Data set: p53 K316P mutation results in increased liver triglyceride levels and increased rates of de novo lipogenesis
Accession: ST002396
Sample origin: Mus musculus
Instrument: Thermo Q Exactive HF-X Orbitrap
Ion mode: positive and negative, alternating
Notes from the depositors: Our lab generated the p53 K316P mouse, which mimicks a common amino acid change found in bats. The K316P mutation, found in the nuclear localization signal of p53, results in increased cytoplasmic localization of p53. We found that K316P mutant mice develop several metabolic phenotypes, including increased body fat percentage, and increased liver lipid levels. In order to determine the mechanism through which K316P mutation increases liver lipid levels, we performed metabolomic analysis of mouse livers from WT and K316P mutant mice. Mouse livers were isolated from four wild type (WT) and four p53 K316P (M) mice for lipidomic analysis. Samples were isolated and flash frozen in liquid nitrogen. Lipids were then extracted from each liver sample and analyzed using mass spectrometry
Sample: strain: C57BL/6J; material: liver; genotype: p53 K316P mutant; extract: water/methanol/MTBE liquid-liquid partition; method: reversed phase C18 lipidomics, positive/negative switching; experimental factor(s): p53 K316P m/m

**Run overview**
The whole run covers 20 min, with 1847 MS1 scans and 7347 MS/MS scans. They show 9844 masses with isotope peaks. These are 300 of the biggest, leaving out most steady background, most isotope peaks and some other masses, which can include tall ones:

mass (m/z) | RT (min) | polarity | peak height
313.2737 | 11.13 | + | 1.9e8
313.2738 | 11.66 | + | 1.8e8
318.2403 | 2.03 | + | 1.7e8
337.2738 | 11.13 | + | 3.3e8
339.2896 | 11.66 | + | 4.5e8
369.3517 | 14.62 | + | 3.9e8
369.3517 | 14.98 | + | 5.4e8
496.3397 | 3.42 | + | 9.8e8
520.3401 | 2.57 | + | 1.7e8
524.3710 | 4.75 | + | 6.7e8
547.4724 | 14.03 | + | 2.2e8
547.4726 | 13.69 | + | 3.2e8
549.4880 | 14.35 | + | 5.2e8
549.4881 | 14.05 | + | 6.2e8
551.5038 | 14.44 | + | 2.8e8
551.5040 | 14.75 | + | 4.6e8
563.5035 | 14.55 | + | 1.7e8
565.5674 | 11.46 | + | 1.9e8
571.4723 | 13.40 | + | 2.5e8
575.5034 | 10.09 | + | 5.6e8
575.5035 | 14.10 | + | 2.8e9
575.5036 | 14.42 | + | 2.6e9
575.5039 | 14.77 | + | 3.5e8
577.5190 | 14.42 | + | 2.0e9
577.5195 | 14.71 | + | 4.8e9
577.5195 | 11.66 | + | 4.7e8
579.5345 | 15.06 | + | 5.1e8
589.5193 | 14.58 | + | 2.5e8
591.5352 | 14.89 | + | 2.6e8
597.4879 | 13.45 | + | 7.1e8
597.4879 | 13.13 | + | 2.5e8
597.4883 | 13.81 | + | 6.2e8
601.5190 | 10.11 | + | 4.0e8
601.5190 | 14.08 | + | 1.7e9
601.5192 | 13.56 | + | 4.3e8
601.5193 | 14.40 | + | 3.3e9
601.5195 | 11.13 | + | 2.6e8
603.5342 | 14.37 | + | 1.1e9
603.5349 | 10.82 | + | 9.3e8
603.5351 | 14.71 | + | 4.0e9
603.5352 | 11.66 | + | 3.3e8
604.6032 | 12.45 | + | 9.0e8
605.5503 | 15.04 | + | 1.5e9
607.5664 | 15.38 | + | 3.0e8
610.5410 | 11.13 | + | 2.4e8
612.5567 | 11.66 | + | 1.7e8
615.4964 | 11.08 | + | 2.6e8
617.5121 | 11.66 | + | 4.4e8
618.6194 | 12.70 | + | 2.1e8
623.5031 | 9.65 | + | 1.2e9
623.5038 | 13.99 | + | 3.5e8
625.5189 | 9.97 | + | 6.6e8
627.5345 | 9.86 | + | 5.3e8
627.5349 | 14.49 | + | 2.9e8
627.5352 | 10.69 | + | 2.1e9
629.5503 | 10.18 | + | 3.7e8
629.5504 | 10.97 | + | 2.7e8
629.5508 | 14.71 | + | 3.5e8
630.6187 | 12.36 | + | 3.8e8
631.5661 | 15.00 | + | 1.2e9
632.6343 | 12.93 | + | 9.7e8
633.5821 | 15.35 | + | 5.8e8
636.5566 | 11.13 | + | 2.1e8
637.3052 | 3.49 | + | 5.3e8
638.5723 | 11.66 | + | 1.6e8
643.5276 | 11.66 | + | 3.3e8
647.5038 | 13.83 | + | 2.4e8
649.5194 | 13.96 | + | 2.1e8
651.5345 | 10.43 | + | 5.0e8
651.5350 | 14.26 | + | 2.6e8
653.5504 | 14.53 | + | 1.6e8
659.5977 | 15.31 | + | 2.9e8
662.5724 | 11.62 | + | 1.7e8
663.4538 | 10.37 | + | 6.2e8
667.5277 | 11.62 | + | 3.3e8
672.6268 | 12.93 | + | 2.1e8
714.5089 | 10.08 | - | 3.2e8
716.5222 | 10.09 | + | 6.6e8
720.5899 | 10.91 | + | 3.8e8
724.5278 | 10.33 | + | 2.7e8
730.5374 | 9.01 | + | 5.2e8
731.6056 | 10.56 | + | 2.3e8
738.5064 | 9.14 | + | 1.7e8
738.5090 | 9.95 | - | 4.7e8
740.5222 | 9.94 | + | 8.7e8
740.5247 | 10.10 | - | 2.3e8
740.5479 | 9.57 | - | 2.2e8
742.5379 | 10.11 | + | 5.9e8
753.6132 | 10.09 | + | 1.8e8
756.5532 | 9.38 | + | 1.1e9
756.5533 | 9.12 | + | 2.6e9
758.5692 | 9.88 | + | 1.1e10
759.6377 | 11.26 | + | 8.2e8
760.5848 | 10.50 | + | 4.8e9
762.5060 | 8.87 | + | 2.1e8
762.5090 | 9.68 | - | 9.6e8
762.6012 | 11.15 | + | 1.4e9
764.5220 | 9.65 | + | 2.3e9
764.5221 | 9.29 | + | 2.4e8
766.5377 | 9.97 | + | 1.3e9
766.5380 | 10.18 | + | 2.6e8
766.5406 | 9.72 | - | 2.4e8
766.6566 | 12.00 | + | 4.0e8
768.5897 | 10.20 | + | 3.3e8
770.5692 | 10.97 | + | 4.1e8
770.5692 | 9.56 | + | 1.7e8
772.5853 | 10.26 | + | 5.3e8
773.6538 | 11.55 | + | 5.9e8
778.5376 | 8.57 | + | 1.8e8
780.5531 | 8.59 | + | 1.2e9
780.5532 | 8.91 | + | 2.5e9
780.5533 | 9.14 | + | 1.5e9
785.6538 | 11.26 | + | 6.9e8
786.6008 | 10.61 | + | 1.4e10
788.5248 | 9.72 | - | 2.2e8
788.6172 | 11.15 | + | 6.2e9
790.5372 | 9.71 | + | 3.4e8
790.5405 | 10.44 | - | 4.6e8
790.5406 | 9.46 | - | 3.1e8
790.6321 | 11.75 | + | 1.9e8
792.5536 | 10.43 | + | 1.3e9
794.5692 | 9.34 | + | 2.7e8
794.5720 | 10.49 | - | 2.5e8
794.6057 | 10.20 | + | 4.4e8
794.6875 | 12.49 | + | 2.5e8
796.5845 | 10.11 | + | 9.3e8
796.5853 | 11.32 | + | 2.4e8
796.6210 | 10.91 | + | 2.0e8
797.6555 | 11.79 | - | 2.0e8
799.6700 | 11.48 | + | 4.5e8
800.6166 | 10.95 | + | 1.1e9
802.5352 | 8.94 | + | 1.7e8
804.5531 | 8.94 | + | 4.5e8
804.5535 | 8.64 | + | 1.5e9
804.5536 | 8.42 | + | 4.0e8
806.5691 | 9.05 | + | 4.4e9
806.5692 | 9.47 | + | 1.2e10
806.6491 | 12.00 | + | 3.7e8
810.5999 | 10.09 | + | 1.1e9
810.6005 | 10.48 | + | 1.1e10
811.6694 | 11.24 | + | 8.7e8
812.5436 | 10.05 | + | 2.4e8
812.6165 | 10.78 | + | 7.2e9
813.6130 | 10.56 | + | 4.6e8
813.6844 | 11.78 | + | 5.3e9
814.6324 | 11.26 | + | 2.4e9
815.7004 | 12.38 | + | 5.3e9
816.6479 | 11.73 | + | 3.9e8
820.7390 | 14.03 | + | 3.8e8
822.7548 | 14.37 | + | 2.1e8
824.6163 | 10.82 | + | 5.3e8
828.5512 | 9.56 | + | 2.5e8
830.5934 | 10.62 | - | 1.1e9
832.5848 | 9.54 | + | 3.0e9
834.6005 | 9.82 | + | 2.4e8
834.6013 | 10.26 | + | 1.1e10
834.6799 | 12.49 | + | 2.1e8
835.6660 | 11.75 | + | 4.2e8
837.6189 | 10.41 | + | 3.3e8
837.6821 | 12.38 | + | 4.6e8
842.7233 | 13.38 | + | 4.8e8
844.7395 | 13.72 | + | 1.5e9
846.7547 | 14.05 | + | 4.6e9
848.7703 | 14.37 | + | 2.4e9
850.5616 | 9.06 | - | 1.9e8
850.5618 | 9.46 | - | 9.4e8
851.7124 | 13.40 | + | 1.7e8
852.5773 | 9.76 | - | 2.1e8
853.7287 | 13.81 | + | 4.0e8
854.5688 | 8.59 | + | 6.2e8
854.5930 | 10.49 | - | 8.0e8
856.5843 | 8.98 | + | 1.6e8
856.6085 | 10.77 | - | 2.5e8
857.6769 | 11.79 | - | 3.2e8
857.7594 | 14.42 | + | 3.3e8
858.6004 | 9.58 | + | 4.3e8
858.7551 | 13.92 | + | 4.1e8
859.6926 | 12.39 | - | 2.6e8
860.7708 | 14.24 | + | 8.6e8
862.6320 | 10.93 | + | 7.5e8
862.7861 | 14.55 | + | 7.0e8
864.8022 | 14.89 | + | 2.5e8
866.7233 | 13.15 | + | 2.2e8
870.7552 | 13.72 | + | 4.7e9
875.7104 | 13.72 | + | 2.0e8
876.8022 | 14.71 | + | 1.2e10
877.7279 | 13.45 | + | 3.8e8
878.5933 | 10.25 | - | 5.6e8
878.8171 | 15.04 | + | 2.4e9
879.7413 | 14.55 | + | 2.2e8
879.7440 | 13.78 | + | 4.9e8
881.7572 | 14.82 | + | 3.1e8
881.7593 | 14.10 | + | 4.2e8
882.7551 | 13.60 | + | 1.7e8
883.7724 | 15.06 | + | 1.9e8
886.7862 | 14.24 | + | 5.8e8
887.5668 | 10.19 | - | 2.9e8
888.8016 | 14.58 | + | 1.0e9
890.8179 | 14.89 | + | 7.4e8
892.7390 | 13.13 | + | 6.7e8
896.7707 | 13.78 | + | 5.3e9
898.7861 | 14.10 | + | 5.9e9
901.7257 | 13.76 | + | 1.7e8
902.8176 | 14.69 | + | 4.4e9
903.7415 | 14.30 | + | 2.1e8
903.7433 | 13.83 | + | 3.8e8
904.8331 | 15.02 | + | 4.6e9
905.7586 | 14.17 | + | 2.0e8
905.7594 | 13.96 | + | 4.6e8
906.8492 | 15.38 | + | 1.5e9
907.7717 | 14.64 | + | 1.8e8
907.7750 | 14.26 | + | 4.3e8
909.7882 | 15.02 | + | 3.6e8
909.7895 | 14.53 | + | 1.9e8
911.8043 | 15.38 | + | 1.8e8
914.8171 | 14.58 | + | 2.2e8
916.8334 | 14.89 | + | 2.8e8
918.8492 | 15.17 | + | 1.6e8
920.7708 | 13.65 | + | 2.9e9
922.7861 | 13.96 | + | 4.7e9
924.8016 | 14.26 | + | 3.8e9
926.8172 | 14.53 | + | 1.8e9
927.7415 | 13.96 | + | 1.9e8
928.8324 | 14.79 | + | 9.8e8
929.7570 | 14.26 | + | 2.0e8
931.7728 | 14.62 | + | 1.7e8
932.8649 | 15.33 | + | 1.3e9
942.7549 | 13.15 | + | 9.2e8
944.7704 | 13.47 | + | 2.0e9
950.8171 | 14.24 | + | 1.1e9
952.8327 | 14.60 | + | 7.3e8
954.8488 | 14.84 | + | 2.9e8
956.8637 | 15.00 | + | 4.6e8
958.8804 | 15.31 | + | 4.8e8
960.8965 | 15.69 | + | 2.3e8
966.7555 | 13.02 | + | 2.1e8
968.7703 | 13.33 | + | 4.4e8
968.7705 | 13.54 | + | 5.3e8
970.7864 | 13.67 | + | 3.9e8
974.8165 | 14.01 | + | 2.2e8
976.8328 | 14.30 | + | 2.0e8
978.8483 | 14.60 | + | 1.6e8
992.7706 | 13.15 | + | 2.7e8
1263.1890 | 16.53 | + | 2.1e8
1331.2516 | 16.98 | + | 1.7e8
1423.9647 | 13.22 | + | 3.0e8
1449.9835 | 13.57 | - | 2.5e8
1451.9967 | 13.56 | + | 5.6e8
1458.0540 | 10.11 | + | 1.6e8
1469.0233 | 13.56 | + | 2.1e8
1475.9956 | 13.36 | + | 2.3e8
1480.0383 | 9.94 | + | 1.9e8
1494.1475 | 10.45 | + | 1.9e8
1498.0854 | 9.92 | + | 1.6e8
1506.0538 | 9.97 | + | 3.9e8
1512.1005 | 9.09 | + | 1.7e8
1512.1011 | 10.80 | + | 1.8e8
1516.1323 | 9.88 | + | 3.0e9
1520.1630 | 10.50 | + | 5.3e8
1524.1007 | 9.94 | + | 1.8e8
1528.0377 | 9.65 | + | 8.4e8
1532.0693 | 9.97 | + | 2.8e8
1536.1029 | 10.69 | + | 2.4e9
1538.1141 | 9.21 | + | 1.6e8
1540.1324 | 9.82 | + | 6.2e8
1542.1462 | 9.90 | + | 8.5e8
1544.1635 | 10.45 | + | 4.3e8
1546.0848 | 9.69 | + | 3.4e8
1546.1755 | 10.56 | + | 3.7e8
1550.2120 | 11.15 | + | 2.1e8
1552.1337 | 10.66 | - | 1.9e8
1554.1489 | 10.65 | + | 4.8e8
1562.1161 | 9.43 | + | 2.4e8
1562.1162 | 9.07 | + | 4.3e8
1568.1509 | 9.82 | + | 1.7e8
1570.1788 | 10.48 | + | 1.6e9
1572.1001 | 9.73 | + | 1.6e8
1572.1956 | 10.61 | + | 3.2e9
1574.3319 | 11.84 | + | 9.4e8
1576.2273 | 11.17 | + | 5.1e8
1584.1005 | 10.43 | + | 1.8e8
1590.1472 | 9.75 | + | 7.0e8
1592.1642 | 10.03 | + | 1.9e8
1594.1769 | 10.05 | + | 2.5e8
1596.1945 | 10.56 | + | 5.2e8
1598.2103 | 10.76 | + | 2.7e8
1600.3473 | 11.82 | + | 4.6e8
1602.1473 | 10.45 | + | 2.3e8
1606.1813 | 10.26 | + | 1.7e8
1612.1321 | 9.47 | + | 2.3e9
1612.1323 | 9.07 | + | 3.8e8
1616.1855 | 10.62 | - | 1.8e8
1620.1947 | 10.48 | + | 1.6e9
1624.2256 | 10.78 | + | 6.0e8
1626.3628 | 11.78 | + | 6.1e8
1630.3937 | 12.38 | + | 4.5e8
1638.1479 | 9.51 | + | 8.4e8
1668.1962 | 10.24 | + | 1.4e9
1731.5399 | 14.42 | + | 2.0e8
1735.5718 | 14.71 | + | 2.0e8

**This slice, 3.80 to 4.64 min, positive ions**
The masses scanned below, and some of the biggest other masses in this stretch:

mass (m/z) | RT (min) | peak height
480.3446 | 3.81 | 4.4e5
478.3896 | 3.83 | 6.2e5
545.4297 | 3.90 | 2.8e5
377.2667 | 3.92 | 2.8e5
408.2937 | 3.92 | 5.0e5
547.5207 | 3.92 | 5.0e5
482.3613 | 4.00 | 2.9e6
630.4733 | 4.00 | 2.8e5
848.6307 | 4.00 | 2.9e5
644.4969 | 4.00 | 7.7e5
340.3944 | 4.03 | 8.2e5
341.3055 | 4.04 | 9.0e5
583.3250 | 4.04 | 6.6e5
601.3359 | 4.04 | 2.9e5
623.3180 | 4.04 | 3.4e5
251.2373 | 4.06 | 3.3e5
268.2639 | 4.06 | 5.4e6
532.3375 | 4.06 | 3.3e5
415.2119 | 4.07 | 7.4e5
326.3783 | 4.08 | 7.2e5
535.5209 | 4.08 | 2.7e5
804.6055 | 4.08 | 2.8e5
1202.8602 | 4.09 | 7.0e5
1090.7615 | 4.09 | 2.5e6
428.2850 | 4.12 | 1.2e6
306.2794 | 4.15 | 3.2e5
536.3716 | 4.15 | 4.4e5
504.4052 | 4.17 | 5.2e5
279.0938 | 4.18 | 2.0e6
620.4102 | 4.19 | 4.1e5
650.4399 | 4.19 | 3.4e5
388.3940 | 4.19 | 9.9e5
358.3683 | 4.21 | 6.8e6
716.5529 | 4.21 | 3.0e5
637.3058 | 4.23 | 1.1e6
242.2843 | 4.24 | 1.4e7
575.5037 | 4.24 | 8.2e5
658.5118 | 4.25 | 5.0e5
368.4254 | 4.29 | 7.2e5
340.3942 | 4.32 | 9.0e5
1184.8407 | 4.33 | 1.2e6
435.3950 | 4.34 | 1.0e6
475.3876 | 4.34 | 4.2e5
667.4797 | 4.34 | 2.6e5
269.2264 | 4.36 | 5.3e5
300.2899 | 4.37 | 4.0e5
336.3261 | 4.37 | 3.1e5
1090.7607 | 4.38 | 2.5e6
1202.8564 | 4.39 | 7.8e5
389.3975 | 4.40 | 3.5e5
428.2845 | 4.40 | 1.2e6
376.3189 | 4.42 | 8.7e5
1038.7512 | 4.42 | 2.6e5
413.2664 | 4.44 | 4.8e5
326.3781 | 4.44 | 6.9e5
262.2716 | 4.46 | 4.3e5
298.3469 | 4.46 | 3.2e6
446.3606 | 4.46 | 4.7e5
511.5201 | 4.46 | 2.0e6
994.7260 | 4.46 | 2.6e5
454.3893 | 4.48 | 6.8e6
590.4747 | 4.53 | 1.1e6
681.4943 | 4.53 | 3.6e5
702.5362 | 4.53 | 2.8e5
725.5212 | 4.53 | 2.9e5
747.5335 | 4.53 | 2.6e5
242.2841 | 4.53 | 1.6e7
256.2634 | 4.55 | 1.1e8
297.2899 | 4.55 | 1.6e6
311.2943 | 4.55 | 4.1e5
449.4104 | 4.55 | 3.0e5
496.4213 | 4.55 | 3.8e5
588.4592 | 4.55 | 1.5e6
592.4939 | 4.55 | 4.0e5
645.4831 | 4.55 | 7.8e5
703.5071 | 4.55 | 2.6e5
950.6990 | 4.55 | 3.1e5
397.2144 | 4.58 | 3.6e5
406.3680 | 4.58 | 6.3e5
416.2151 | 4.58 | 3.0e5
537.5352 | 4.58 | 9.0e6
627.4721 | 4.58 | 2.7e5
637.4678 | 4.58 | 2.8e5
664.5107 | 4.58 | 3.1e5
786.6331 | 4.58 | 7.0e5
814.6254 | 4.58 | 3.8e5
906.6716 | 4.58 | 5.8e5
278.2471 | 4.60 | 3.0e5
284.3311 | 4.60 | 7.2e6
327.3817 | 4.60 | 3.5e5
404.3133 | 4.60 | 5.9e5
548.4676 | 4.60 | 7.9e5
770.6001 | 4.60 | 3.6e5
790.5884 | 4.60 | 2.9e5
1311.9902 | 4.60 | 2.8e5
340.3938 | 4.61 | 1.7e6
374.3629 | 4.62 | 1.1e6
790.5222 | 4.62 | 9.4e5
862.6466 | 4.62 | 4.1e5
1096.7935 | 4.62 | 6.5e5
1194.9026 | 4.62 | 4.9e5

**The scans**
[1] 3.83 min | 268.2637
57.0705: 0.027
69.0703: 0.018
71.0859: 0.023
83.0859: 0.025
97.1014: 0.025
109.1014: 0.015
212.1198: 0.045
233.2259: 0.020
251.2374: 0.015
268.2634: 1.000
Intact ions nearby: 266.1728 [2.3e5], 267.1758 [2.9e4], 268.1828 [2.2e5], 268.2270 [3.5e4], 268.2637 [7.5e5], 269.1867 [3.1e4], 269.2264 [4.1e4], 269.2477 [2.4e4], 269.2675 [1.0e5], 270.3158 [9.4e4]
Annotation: The ion is C17H34NO+. Estimated probability 0.99.
Peaks: 57.0705 C4H9+; 69.0703 C5H9+; 71.0859 C5H11+; 83.0859 C6H11+; 97.1014 C7H13+; 109.1014 C8H13+; 251.2374 C17H31O+ (loss of NH3); 268.2634 C17H34NO+ (precursor)

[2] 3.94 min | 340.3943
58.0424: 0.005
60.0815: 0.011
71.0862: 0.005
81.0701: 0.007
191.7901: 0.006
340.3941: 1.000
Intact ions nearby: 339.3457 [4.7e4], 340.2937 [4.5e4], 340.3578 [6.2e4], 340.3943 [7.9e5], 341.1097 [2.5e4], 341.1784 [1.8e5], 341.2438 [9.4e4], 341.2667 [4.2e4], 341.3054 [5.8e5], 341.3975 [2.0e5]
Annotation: The ion is C23H50N+. This scan alone may not settle the call.

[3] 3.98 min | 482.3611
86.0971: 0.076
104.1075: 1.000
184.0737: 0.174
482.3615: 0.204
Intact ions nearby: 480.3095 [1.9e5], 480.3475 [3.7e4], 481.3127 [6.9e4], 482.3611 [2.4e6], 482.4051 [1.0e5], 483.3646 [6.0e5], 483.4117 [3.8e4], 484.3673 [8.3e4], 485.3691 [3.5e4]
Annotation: Lipid LPC O-16:0 (C24H52NO6P, [M+H]+), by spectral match.
Peaks: 86.0971 C5H12N+; 104.1075 C5H14NO+; 184.0737 C5H15NO4P+; 482.3615 C24H53NO6P+ (precursor)

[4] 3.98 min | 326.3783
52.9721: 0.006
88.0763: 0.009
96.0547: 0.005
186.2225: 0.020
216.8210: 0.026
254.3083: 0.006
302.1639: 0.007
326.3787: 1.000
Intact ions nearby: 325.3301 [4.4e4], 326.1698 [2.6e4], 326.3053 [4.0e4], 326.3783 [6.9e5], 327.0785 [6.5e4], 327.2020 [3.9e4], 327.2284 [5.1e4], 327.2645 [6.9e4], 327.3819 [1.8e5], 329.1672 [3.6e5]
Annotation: Best ion formula, uncertain: C22H48N+.

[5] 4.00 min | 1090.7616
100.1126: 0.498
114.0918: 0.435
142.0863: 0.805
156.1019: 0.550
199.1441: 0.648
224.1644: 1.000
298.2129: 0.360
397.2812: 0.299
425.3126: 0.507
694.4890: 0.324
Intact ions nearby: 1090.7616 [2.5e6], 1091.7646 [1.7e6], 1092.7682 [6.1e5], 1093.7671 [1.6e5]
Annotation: Ion C55H100N11O11+, likely [M+H]+ of C55H99N11O11; structure open. Estimated probability 0.78.
Peaks: 100.1126 C6H14N+; 114.0918 C6H12NO+; 142.0863 C7H12NO2+; 156.1019 C8H14NO2+; 199.1441 C10H19N2O2+; 298.2129 C15H28N3O3+
Candidates for C55H99N11O11 [M+H]+, with the chance of each: 17% CCC1NC(=O)CN(C)C(=O)C(C(C)C)N(C)C(=O)C(CC(C)C)N(C)C(=O)C(CC(C)C)N(C)C(=O)C(C)NC(=O)C(C)NC(=O)C(CC(C)C)N(C)C(=O)C(C(C)C)NC(=O)C(CC(C)C)N(C)C(=O)CN(C)C1=O; 83% something else

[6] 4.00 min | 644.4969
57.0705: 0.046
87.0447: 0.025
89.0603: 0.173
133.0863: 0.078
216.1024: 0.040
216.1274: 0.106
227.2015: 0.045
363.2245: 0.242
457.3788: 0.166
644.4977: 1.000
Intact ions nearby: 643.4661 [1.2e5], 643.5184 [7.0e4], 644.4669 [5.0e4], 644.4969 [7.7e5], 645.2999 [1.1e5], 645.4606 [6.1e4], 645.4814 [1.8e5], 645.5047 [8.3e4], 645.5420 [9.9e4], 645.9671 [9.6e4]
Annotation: Best ion formula, uncertain: C32H70NO11+. This spectrum alone may not be enough to confirm it.

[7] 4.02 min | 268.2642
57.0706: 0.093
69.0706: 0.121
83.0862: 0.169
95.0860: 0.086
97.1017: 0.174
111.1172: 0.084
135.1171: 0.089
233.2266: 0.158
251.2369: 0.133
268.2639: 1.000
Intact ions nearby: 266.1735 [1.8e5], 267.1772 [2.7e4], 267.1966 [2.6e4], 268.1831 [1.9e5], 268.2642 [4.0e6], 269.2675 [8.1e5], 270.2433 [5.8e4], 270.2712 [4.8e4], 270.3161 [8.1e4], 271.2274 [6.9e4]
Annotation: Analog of FA 18:1 amide; mass difference -14.0157, -CH2. So [M+H]+ of C17H33NO. Probably one CH2 fewer (demethylated form or lower homolog); the site is not known.
Peaks: 57.0706 C4H9+; 69.0706 C5H9+; 83.0862 C6H11+; 95.0860 C7H11+; 97.1017 C7H13+; 111.1172 C8H15+; 135.1171 C10H15+; 233.2266 C17H29+ (loss of H2O + NH3); 251.2369 C17H31O+ (loss of NH3); 268.2639 C17H34NO+ (precursor)

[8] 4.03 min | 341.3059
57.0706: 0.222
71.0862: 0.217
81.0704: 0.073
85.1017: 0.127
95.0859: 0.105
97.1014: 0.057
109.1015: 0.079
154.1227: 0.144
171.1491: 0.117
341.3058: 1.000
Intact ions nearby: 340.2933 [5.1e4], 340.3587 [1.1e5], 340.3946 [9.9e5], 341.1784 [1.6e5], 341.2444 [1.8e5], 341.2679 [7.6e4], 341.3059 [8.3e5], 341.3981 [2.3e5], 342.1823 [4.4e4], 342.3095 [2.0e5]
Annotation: Probably MG 18:0, C21H42O4, as [M+H-H2O]+. Estimated probability 0.89.
Peaks: 57.0706 C4H9+; 71.0862 C5H11+; 81.0704 C6H9+; 85.1017 C6H13+; 95.0859 C7H11+; 97.1014 C7H13+; 109.1015 C8H13+; 341.3058 C21H41O3+ (precursor)

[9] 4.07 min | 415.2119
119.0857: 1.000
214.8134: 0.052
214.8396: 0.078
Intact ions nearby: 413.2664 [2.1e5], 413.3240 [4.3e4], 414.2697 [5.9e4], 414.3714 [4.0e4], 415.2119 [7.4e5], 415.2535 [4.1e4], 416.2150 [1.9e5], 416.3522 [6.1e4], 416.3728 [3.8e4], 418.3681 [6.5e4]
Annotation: Best ion formula, uncertain: C24H31O6+. Estimated probability 0.79.
Peaks: 119.0857 C9H11+
Candidates, with the chance of each: 34% Schizandrin, COc1cc2c(c(OC)c1OC)-c1c(cc(OC)c(OC)c1OC)CC(C)(O)C(C)C2 as [M+H-H2O]+; 9% Dimethyldibenzylidene sorbitol, Cc1ccc(C2OC3COC(c4ccc(C)c(C)c4)OC3C(C(O)CO)O2)cc1C as [M+H]+; 4% CCc1ccc(C2OC3COC(c4ccc(CC)cc4)OC3C(C(O)CO)O2)cc1 as [M+H]+; 53% something else

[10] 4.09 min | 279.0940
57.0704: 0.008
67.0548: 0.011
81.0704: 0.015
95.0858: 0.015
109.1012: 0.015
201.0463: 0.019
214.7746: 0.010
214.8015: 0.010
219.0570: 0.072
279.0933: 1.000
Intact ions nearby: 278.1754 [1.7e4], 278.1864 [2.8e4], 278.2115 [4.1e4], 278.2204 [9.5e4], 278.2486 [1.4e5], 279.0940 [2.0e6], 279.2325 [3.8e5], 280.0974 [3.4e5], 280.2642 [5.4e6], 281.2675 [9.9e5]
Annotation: The ion is C18H16OP+.

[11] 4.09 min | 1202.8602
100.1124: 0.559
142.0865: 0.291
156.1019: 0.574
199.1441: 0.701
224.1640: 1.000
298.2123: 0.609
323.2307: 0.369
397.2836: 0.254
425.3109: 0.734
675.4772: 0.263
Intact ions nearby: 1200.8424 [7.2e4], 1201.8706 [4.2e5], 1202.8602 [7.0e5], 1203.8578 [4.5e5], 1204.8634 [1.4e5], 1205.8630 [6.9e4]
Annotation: Small ions: 142.0865 C7H12NO2+, 100.1124 C6H14N+. No confident formula. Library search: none.

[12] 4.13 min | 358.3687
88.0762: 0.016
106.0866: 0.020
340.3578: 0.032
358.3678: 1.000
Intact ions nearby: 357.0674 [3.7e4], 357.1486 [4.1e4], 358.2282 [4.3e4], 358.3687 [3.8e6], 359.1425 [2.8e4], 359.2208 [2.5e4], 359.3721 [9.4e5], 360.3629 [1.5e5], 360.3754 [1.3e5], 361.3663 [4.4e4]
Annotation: The ion is C22H48NO2+. Estimated probability 1.00.
Peaks: 340.3578 C22H46NO+ (loss of H2O); 358.3678 C22H48NO2+ (precursor)

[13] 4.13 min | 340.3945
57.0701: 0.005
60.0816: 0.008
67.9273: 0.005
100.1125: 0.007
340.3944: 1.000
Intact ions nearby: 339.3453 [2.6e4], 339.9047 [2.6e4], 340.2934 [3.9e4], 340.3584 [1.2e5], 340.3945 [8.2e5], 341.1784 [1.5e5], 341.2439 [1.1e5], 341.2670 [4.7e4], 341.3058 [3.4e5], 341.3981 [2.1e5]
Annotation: [M]+ of C23H50N; a weak lead is Eicosyltrimethylammonium, CCCCCCCCCCCCCCCCCCCC[N+](C)(C)C or something close to it. Estimated probability 0.53.
Peaks: 57.0701 C4H9+; 60.0816 C3H10N+; 100.1125 C6H14N+; 340.3944 C23H50N+ (precursor)
Candidates for C23H50N [M]+, with the chance of each: 24% Eicosyltrimethylammonium, CCCCCCCCCCCCCCCCCCCC[N+](C)(C)C; 76% something else

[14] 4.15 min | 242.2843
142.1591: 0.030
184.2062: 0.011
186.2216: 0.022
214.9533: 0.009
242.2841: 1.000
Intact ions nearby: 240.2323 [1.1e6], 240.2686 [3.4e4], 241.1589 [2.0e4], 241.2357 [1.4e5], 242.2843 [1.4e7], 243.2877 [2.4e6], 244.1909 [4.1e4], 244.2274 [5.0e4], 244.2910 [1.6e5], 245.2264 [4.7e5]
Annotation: [M]+ of C16H36N; probably Tetrabutylammonium, CCCC[N+](CCCC)(CCCC)CCCC or a near isomer. Estimated probability 0.89. Likely class: Organonitrogen compounds.
Peaks: 142.1591 C9H20N+; 184.2062 C12H26N+ (loss of C4H10); 186.2216 C12H28N+ (loss of C4H8); 242.2841 C16H36N+ (precursor)
Candidates for C16H36N [M]+, with the chance of each: 40% Tetrabutylammonium, CCCC[N+](CCCC)(CCCC)CCCC; 60% something else

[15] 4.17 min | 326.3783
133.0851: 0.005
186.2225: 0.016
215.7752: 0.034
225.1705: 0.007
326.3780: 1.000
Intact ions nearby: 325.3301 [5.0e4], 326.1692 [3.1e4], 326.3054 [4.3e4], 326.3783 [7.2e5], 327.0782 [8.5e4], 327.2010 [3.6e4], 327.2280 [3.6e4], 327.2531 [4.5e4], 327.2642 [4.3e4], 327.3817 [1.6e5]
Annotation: The ion is C22H48N+.

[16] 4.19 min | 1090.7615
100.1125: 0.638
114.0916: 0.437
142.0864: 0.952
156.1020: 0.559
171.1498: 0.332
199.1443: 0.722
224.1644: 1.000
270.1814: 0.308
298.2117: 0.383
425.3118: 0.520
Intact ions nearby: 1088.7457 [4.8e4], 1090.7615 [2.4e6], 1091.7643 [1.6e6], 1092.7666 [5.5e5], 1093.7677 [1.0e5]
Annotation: Ion C55H100N11O11+, likely [M+H]+ of C55H99N11O11; structure open. Estimated probability 0.78.
Peaks: 100.1125 C6H14N+; 114.0916 C6H12NO+; 142.0864 C7H12NO2+; 156.1020 C8H14NO2+; 171.1498 C9H19N2O+; 199.1443 C10H19N2O2+; 270.1814 C13H24N3O3+; 298.2117 C11H24N9O+
Candidates for C55H99N11O11 [M+H]+, with the chance of each: 17% CCC1NC(=O)CN(C)C(=O)C(C(C)C)N(C)C(=O)C(CC(C)C)N(C)C(=O)C(CC(C)C)N(C)C(=O)C(C)NC(=O)C(C)NC(=O)C(CC(C)C)N(C)C(=O)C(C(C)C)NC(=O)C(CC(C)C)N(C)C(=O)CN(C)C1=O; 83% something else

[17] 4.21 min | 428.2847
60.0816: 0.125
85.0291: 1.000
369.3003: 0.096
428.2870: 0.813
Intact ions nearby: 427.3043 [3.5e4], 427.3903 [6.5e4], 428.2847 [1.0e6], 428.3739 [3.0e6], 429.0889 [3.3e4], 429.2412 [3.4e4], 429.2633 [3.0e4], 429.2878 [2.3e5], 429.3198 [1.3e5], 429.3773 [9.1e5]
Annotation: Small ions: 85.0291 C4H5O2+, 60.0816 C3H10N+. Tentative formulas, best first: C19H42NO9+ 0.32; C23H42NO4S+ 0.09. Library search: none. The spectrum may be mixed.

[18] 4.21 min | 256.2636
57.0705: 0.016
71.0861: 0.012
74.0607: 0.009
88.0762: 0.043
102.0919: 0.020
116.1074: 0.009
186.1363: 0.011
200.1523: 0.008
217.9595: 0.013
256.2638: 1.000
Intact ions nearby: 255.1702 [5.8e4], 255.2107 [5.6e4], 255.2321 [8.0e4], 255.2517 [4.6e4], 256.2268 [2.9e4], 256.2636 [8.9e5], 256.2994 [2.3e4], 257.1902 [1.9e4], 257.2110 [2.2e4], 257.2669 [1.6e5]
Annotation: [M+H]+ of C16H33NO; probably Palmitamide, CCCCCCCCCCCCCCCC(N)=O or a near isomer. Estimated probability 0.84. Likely class: Fatty Acyls.
Peaks: 57.0705 C4H9+; 71.0861 C5H11+; 74.0607 C3H8NO+; 88.0762 C4H10NO+; 102.0919 C5H12NO+; 116.1074 C6H14NO+; 256.2638 C16H34NO+ (precursor)

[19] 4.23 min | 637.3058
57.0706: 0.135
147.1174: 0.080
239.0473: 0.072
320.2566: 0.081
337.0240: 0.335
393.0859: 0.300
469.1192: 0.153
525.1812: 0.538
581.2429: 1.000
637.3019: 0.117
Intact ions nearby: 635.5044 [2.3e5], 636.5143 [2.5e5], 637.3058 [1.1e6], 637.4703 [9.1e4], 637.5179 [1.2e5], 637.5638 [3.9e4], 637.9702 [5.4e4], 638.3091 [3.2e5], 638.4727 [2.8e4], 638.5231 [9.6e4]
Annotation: Tentatively CC(C)(C)c1ccc(OP2(=O)OCC3(CO2)COP(=O)(Oc2ccc(C(C)(C)C)cc2C(C)(C)C)OC3)c(C(C)(C)C)c1 (C33H50O8P2, [M+H]+). Estimated probability 0.65. Likely class: Organic phosphoric acids and derivatives.
Peaks: 57.0706 C4H9+; 147.1174 C11H15+; 239.0473 C11H12O4P+; 337.0240 C11H15O8P2+; 469.1192 C21H27O8P2+; 525.1812 C25H35O8P2+; 581.2429 C29H43O8P2+ (loss of C4H8); 637.3019 C33H51O8P2+ (precursor)
Candidates for C33H50O8P2 [M+H]+, with the chance of each: 65% CC(C)(C)c1ccc(OP2(=O)OCC3(CO2)COP(=O)(Oc2ccc(C(C)(C)C)cc2C(C)(C)C)OC3)c(C(C)(C)C)c1; 35% something else

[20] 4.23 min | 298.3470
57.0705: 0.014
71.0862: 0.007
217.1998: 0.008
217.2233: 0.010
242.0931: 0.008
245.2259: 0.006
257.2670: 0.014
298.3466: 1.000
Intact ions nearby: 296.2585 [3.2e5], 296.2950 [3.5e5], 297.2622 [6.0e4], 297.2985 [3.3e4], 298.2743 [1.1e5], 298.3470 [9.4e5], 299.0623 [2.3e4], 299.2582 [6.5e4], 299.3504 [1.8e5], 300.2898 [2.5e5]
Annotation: Best ion formula, uncertain: C20H44N+.

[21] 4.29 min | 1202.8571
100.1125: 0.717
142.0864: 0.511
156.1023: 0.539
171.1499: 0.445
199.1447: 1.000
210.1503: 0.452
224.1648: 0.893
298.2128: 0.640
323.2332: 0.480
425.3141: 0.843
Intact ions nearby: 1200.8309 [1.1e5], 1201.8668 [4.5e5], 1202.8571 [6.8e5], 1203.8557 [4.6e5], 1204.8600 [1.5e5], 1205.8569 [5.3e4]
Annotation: The ion is C62H112N11O12+. Estimated probability 1.00. Likely class: Peptidomimetics.
Peaks: 100.1125 C6H14N+; 142.0864 C7H12NO2+; 156.1023 C8H14NO2+; 171.1499 C9H19N2O+; 199.1447 C10H19N2O2+; 210.1503 C12H20NO2+; 224.1648 C13H22NO2+; 298.2128 C15H28N3O3+; 323.2332 C18H31N2O3+

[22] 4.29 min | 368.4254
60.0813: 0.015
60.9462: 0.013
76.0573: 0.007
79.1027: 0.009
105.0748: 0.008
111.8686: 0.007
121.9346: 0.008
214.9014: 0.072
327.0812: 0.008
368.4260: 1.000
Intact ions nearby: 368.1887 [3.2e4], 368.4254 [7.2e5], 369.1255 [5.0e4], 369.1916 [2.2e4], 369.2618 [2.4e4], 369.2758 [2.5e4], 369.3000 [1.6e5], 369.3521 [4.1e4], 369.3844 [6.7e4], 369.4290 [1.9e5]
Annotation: Best ion formula, uncertain: C25H54N+. This scan alone may not settle the call.

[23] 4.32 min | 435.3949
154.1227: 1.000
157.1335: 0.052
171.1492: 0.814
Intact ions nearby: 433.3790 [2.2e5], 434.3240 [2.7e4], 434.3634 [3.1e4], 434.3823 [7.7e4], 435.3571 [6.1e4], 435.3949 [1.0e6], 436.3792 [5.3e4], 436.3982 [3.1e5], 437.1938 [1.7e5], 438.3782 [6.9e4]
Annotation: The ion is C27H51N2O2+. Estimated probability 1.00.
Peaks: 154.1227 C9H16NO+; 157.1335 C8H17N2O+; 171.1492 C9H19N2O+

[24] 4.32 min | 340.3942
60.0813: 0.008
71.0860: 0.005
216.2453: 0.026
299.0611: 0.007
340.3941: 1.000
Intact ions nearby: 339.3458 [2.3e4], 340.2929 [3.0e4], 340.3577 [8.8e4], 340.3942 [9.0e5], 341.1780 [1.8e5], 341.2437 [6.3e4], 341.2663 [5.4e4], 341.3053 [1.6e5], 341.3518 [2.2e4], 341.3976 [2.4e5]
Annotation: Best ion formula, uncertain: C23H50N+. This scan alone may not settle the call.

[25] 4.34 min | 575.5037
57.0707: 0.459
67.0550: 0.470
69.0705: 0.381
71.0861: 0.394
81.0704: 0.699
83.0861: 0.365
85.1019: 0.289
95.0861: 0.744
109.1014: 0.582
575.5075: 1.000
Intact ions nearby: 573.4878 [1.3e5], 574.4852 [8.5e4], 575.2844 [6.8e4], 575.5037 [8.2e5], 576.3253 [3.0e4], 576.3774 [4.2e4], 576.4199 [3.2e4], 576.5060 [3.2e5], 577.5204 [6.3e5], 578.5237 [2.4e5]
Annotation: The ion is C37H67O4+. Estimated probability 1.00. Likely class: Glycerolipids.
Peaks: 57.0707 C4H9+; 67.0550 C5H7+; 69.0705 C5H9+; 71.0861 C5H11+; 81.0704 C6H9+; 83.0861 C6H11+; 85.1019 C6H13+; 95.0861 C7H11+; 109.1014 C8H13+; 575.5075 C37H67O4+ (precursor)

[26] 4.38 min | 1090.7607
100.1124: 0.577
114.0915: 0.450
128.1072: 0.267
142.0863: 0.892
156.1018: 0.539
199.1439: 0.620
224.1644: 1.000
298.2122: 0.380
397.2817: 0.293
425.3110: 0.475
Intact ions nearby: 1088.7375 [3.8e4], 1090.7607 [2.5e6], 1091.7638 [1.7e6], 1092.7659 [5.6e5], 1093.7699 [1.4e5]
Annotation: Ion C55H100N11O11+, likely [M+H]+ of C55H99N11O11; structure open. Estimated probability 0.78.
Peaks: 100.1124 C6H14N+; 114.0915 C6H12NO+; 128.1072 C7H14NO+; 142.0863 C7H12NO2+; 156.1018 C8H14NO2+; 199.1439 C10H19N2O2+; 298.2122 C13H26N6O2+•
Candidates for C55H99N11O11 [M+H]+, with the chance of each: 17% CCC1NC(=O)CN(C)C(=O)C(C(C)C)N(C)C(=O)C(CC(C)C)N(C)C(=O)C(CC(C)C)N(C)C(=O)C(C)NC(=O)C(C)NC(=O)C(CC(C)C)N(C)C(=O)C(C(C)C)NC(=O)C(CC(C)C)N(C)C(=O)CN(C)C1=O; 83% something else

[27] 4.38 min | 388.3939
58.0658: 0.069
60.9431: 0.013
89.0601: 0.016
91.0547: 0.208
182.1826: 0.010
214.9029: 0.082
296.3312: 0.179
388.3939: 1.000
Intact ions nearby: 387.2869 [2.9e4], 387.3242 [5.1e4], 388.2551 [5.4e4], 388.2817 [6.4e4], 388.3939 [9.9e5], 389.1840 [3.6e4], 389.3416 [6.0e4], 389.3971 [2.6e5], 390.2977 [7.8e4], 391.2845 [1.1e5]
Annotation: N-Benzyldimethylstearyl ammonium, CCCCCCCCCCCCCCCCCC[N+](C)(C)Cc1ccccc1 or a close isomer (C27H50N, [M]+). Estimated probability 0.95.
Peaks: 58.0658 C3H8N+; 91.0547 C7H7+; 296.3312 C20H42N+ (loss of C7H8); 388.3939 C27H50N+ (precursor)

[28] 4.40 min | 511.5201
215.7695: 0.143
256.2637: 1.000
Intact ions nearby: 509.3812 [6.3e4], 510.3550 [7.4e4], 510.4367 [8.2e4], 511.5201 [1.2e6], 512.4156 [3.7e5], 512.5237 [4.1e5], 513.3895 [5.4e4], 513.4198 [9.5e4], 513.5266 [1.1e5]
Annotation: The ion is C32H67N2O2+. Estimated probability 0.97.
Peaks: 256.2637 C16H34NO+

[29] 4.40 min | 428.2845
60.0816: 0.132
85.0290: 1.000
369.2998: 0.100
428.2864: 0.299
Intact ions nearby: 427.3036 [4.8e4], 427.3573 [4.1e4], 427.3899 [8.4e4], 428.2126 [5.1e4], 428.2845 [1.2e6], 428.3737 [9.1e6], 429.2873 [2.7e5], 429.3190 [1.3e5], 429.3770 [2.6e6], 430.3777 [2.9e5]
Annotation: Small ions: 85.0290 C4H5O2+, 60.0816 C3H10N+. Tentative formulas, best first: C19H42NO9+ 0.17; C23H42NO4S+ 0.15. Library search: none. The spectrum may be mixed.

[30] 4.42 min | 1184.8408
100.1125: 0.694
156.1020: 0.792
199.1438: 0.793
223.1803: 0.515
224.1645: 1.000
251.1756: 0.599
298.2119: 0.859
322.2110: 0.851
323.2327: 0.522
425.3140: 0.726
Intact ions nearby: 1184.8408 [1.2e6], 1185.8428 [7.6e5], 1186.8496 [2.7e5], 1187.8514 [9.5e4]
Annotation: [M+H]+ of C62H109N11O11; a weak lead is CC=CCC(C)C=C1C(=O)NC(CC)C(=O)N(C)CC(=O)N(C)C(CC(C)C)C(=O)NC(C(C)C)C(=O)N(C)C(CC(C)C)C(=O)NC(C)C(=O)NC(C)C(=O)N(C)C(CC(C)C)C(=O)N(C)C(CC(C)C)C(=O)N(C)C(C(C)C)C(=O)N1C or something close to it. Estimated probability 0.52.
Peaks: 100.1125 C6H14N+; 156.1020 C8H14NO2+; 223.1803 C11H21N5+•; 224.1645 C13H22NO2+; 251.1756 C14H23N2O2+
Candidates, with the chance of each: 21% CC=CCC(C)C=C1C(=O)NC(CC)C(=O)N(C)CC(=O)N(C)C(CC(C)C)C(=O)NC(C(C)C)C(=O)N(C)C(CC(C)C)C(=O)NC(C)C(=O)NC(C)C(=O)N(C)C(CC(C)C)C(=O)N(C)C(CC(C)C)C(=O)N(C)C(C(C)C)C(=O)N1C as [M+H]+; 5% CC=CCC(C)C1CC(C)C2C(=O)N(C)C1C(=O)NC(CC)C(=O)N(C)CC(=O)N(C)C(CC(C)C)C(=O)NC(C(C)C)C(=O)N(C)C(CC(C)C)C(=O)NC(C)C(=O)NC(C)C(=O)N(C)C(CC(C)C)C(=O)N(C)C(CC(C)C)C(=O)N2C as [M+H]+; 3% Isocyclosporin A, CC=CCC(C)C1OC(=O)C(C(C)C)N(C)C(=O)C(CC(C)C)N(C)C(=O)C(CC(C)C)N(C)C(=O)C(C)NC(=O)C(C)NC(=O)C(CC(C)C)N(C)C(=O)C(C(C)C)NC(=O)C(CC(C)C)N(C)C(=O)CN(C)C(=O)C(CC)NC(=O)C1NC as [M+H-H2O]+; 71% something else

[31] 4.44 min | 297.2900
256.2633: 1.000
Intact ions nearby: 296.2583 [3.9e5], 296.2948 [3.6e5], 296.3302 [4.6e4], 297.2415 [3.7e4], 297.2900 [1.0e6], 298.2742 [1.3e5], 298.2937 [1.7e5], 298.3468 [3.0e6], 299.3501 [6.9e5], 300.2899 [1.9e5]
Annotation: Best ion formula, uncertain: C18H37N2O+.

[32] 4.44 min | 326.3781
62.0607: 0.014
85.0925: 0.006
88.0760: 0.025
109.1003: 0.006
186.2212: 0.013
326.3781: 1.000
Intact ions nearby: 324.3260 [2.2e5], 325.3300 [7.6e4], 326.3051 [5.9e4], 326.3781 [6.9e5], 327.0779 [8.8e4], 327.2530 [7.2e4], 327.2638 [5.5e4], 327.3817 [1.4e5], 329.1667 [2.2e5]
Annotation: Best ion formula, uncertain: C22H48N+.

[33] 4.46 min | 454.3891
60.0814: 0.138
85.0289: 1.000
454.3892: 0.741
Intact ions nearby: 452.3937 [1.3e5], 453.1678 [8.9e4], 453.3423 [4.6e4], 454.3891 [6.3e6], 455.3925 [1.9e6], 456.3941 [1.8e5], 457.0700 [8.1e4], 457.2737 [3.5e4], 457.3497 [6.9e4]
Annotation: acylcarnitine; CAR 20:1; C27H51NO4; [M+H]+. The chain is known only by its carbons and double bonds.
Peaks: 60.0814 C3H10N+; 85.0289 C4H5O2+; 454.3892 C27H52NO4+ (precursor)

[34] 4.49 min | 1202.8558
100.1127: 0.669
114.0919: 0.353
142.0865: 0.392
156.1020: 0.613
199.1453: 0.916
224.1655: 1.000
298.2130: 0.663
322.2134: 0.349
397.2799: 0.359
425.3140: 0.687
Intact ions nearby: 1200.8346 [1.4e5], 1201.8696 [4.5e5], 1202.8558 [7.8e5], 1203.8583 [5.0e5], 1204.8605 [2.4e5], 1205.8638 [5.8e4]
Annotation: Ion C62H112N11O12+, likely [M+H]+ of C62H111N11O12; structure open. Estimated probability 0.93. Likely class: Peptidomimetics. This scan alone may not settle the call.
Peaks: 100.1127 C6H14N+; 114.0919 C6H12NO+; 142.0865 C7H12NO2+; 156.1020 C8H14NO2+; 199.1453 C10H19N2O2+; 224.1655 C13H22NO2+; 298.2130 C15H28N3O3+; 322.2134 C17H28N3O3+

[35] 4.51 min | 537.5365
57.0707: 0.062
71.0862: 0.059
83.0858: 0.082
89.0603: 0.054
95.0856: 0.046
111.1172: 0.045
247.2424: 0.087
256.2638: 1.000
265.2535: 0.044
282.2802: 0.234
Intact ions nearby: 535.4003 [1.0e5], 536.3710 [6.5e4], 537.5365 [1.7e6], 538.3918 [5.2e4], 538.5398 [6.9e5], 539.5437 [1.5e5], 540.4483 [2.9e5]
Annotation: The ion is C34H69N2O2+. Estimated probability 1.00.
Peaks: 57.0707 C4H9+; 71.0862 C5H11+; 83.0858 C6H11+; 95.0856 C7H11+; 111.1172 C8H15+; 247.2424 C18H31+; 256.2638 C16H34NO+; 265.2535 C18H33O+; 282.2802 C18H36NO+

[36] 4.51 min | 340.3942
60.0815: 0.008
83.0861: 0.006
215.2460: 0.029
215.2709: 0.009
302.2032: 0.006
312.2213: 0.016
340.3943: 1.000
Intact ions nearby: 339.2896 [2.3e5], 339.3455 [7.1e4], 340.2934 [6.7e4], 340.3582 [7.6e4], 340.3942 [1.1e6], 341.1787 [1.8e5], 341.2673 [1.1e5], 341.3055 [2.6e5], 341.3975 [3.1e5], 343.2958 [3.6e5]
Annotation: Small ions: 83.0861 C6H11+, 60.0815 C3H10N+. No confident formula. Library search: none.

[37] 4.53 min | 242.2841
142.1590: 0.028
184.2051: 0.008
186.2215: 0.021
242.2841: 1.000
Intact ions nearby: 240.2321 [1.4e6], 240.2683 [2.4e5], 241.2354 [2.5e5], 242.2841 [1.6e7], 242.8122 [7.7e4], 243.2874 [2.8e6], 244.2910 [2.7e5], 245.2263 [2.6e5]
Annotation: [M]+ of C16H36N; probably Tetrabutylammonium, CCCC[N+](CCCC)(CCCC)CCCC or a near isomer. Estimated probability 0.88. Likely class: Organonitrogen compounds.
Peaks: 142.1590 C9H20N+; 186.2215 C12H28N+ (loss of C4H8); 242.2841 C16H36N+ (precursor)
Candidates for C16H36N [M]+, with the chance of each: 48% Tetrabutylammonium, CCCC[N+](CCCC)(CCCC)CCCC; 52% something else

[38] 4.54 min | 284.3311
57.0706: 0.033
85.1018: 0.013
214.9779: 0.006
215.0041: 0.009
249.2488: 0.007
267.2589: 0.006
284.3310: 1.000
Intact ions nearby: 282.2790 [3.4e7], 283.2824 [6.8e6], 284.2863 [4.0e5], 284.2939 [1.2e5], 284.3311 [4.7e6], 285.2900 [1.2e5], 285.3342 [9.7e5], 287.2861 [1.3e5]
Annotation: The ion is C19H42N+. Estimated probability 0.95.
Peaks: 57.0706 C4H9+; 85.1018 C6H13+; 284.3310 C19H42N+ (precursor)
Candidates, with the chance of each: 8% N-Methyloctadecylamine, CCCCCCCCCCCCCCCCCCNC as [M+H]+; 4% nonadecan-1-amine, CCCCCCCCCCCCCCCCCCCN as [M+H]+; 4% cetrimonium, CCCCCCCCCCCCCCCC[N+](C)(C)C as [M]+; 84% something else

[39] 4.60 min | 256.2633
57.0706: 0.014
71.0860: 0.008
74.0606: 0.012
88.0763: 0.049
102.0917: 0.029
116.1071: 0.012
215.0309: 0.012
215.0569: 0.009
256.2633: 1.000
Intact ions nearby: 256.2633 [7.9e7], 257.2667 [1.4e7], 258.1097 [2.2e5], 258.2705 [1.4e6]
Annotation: [M+H]+ of C16H33NO; probably Palmitamide, CCCCCCCCCCCCCCCC(N)=O or a near isomer. Estimated probability 0.84. Likely class: Fatty Acyls.
Peaks: 57.0706 C4H9+; 71.0860 C5H11+; 74.0606 C3H8NO+; 88.0763 C4H10NO+; 102.0917 C5H12NO+; 116.1071 C6H14NO+; 256.2633 C16H34NO+ (precursor)

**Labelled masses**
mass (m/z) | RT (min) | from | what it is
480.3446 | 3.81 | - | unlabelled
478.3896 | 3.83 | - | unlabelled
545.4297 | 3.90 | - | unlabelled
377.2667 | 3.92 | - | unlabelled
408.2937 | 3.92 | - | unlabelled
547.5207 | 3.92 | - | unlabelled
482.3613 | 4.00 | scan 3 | putatively LPC O-16:0, C24H52NO6P [M+H]+
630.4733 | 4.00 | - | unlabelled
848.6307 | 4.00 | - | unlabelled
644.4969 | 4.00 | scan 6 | tentatively C32H70NO11+
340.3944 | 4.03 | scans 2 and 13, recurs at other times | tentatively Eicosyltrimethylammonium or an isomer, C23H50N [M]+, usually a lab contaminant (perhaps background, or a peak's tail)
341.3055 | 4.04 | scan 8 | likely MG 18:0, C21H42O4 [M+H-H2O]+
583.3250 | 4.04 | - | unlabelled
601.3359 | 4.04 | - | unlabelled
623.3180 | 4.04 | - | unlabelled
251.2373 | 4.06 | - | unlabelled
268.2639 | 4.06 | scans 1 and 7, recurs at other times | probably C17H33NO [M+H]+ (perhaps background, or a peak's tail)
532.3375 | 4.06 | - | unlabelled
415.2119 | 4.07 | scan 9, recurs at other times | tentatively C24H31O6+ (perhaps background, or a peak's tail)
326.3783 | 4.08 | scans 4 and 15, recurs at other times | tentatively C22H48N+ (perhaps background, or a peak's tail)
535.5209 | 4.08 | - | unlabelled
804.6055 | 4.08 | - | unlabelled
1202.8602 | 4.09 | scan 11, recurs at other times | unlabelled (perhaps background, or a peak's tail)
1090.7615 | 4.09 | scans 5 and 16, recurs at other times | probably C55H99N11O11 [M+H]+ (perhaps background, or a peak's tail)
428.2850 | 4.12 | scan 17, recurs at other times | unlabelled (perhaps background, or a peak's tail)
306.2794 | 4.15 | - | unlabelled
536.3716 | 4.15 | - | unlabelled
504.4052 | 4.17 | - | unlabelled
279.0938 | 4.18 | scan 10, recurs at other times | probably C18H16OP+ (perhaps background, or a peak's tail)
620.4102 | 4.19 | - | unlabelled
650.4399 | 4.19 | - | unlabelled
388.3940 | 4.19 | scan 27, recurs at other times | N-Benzyldimethylstearyl ammonium or an isomer, C27H50N [M]+, usually a lab contaminant (perhaps background, or a peak's tail)
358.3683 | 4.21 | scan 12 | C22H48NO2+
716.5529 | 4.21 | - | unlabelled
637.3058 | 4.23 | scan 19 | tentatively CC(C)(C)c1ccc(OP2(=O)OCC3(CO2)COP(=O)(Oc2ccc(C(C)(C)C)cc2C(C)(C)C)OC3)c(C(C)(C)C)c1, C33H50O8P2 [M+H]+, usually a lab contaminant
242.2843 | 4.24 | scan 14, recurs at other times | likely Tetrabutylammonium or an isomer, C16H36N [M]+, usually a lab contaminant (perhaps background, or a peak's tail)
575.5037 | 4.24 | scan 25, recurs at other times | C37H67O4+ (perhaps background, or a peak's tail)
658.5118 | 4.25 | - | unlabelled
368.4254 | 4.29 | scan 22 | tentatively C25H54N+
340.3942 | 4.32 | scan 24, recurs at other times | tentatively C23H50N+ (perhaps background, or a peak's tail)
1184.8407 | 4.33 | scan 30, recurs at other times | tentatively CC=CCC(C)C=C1C(=O)NC(CC)C(=O)N(C)CC(=O)N(C)C(CC(C)C)C(=O)NC(C(C)C)C(=O)N(C)C(CC(C)C)C(=O)NC(C)C(=O)NC(C)C(=O)N(C)C(CC(C)C)C(=O)N(C)C(CC(C)C)C(=O)N(C)C(C(C)C)C(=O)N1C or an isomer, C62H109N11O11 [M+H]+ (perhaps background, or a peak's tail)
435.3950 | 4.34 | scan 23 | C27H51N2O2+
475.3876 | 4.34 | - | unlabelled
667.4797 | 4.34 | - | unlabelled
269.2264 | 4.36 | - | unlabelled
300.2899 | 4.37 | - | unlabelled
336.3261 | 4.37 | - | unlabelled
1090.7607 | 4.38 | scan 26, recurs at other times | probably C55H99N11O11 [M+H]+ (perhaps background, or a peak's tail)
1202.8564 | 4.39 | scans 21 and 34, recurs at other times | probably C62H111N11O12 [M+H]+ (perhaps background, or a peak's tail)
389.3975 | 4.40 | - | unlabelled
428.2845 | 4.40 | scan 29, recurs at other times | unlabelled (perhaps background, or a peak's tail)
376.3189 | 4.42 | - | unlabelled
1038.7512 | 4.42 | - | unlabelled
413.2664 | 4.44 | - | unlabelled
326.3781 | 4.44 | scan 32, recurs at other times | tentatively C22H48N+ (perhaps background, or a peak's tail)
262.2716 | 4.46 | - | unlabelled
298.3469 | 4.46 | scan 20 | tentatively C20H44N+
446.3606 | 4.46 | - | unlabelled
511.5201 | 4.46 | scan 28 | C32H67N2O2+
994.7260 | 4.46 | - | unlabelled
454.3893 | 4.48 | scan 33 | CAR 20:1, C27H51NO4 [M+H]+
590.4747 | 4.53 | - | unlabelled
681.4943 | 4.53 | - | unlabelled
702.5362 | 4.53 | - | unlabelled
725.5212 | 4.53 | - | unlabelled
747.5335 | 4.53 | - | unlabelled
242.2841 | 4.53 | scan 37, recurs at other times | likely Tetrabutylammonium or an isomer, C16H36N [M]+, usually a lab contaminant (perhaps background, or a peak's tail)
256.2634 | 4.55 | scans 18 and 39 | likely Palmitamide or an isomer, C16H33NO [M+H]+, usually a lab contaminant
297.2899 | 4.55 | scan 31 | tentatively C18H37N2O+
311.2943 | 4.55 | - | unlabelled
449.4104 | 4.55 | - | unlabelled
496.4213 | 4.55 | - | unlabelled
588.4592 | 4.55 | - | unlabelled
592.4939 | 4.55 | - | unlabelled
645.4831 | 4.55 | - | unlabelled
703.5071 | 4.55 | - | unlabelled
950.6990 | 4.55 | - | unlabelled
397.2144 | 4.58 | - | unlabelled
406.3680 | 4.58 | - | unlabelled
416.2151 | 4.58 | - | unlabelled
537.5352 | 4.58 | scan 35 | C34H69N2O2+
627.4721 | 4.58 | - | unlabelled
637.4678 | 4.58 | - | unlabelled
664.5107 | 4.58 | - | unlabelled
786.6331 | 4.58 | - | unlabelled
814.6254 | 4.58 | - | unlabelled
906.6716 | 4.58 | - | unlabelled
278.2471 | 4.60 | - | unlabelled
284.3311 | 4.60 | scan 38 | C19H42N+
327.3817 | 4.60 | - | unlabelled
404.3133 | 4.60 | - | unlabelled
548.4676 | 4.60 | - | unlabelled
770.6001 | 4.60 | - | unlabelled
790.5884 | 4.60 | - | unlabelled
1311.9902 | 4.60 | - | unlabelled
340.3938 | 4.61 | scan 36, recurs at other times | unlabelled (perhaps background, or a peak's tail)
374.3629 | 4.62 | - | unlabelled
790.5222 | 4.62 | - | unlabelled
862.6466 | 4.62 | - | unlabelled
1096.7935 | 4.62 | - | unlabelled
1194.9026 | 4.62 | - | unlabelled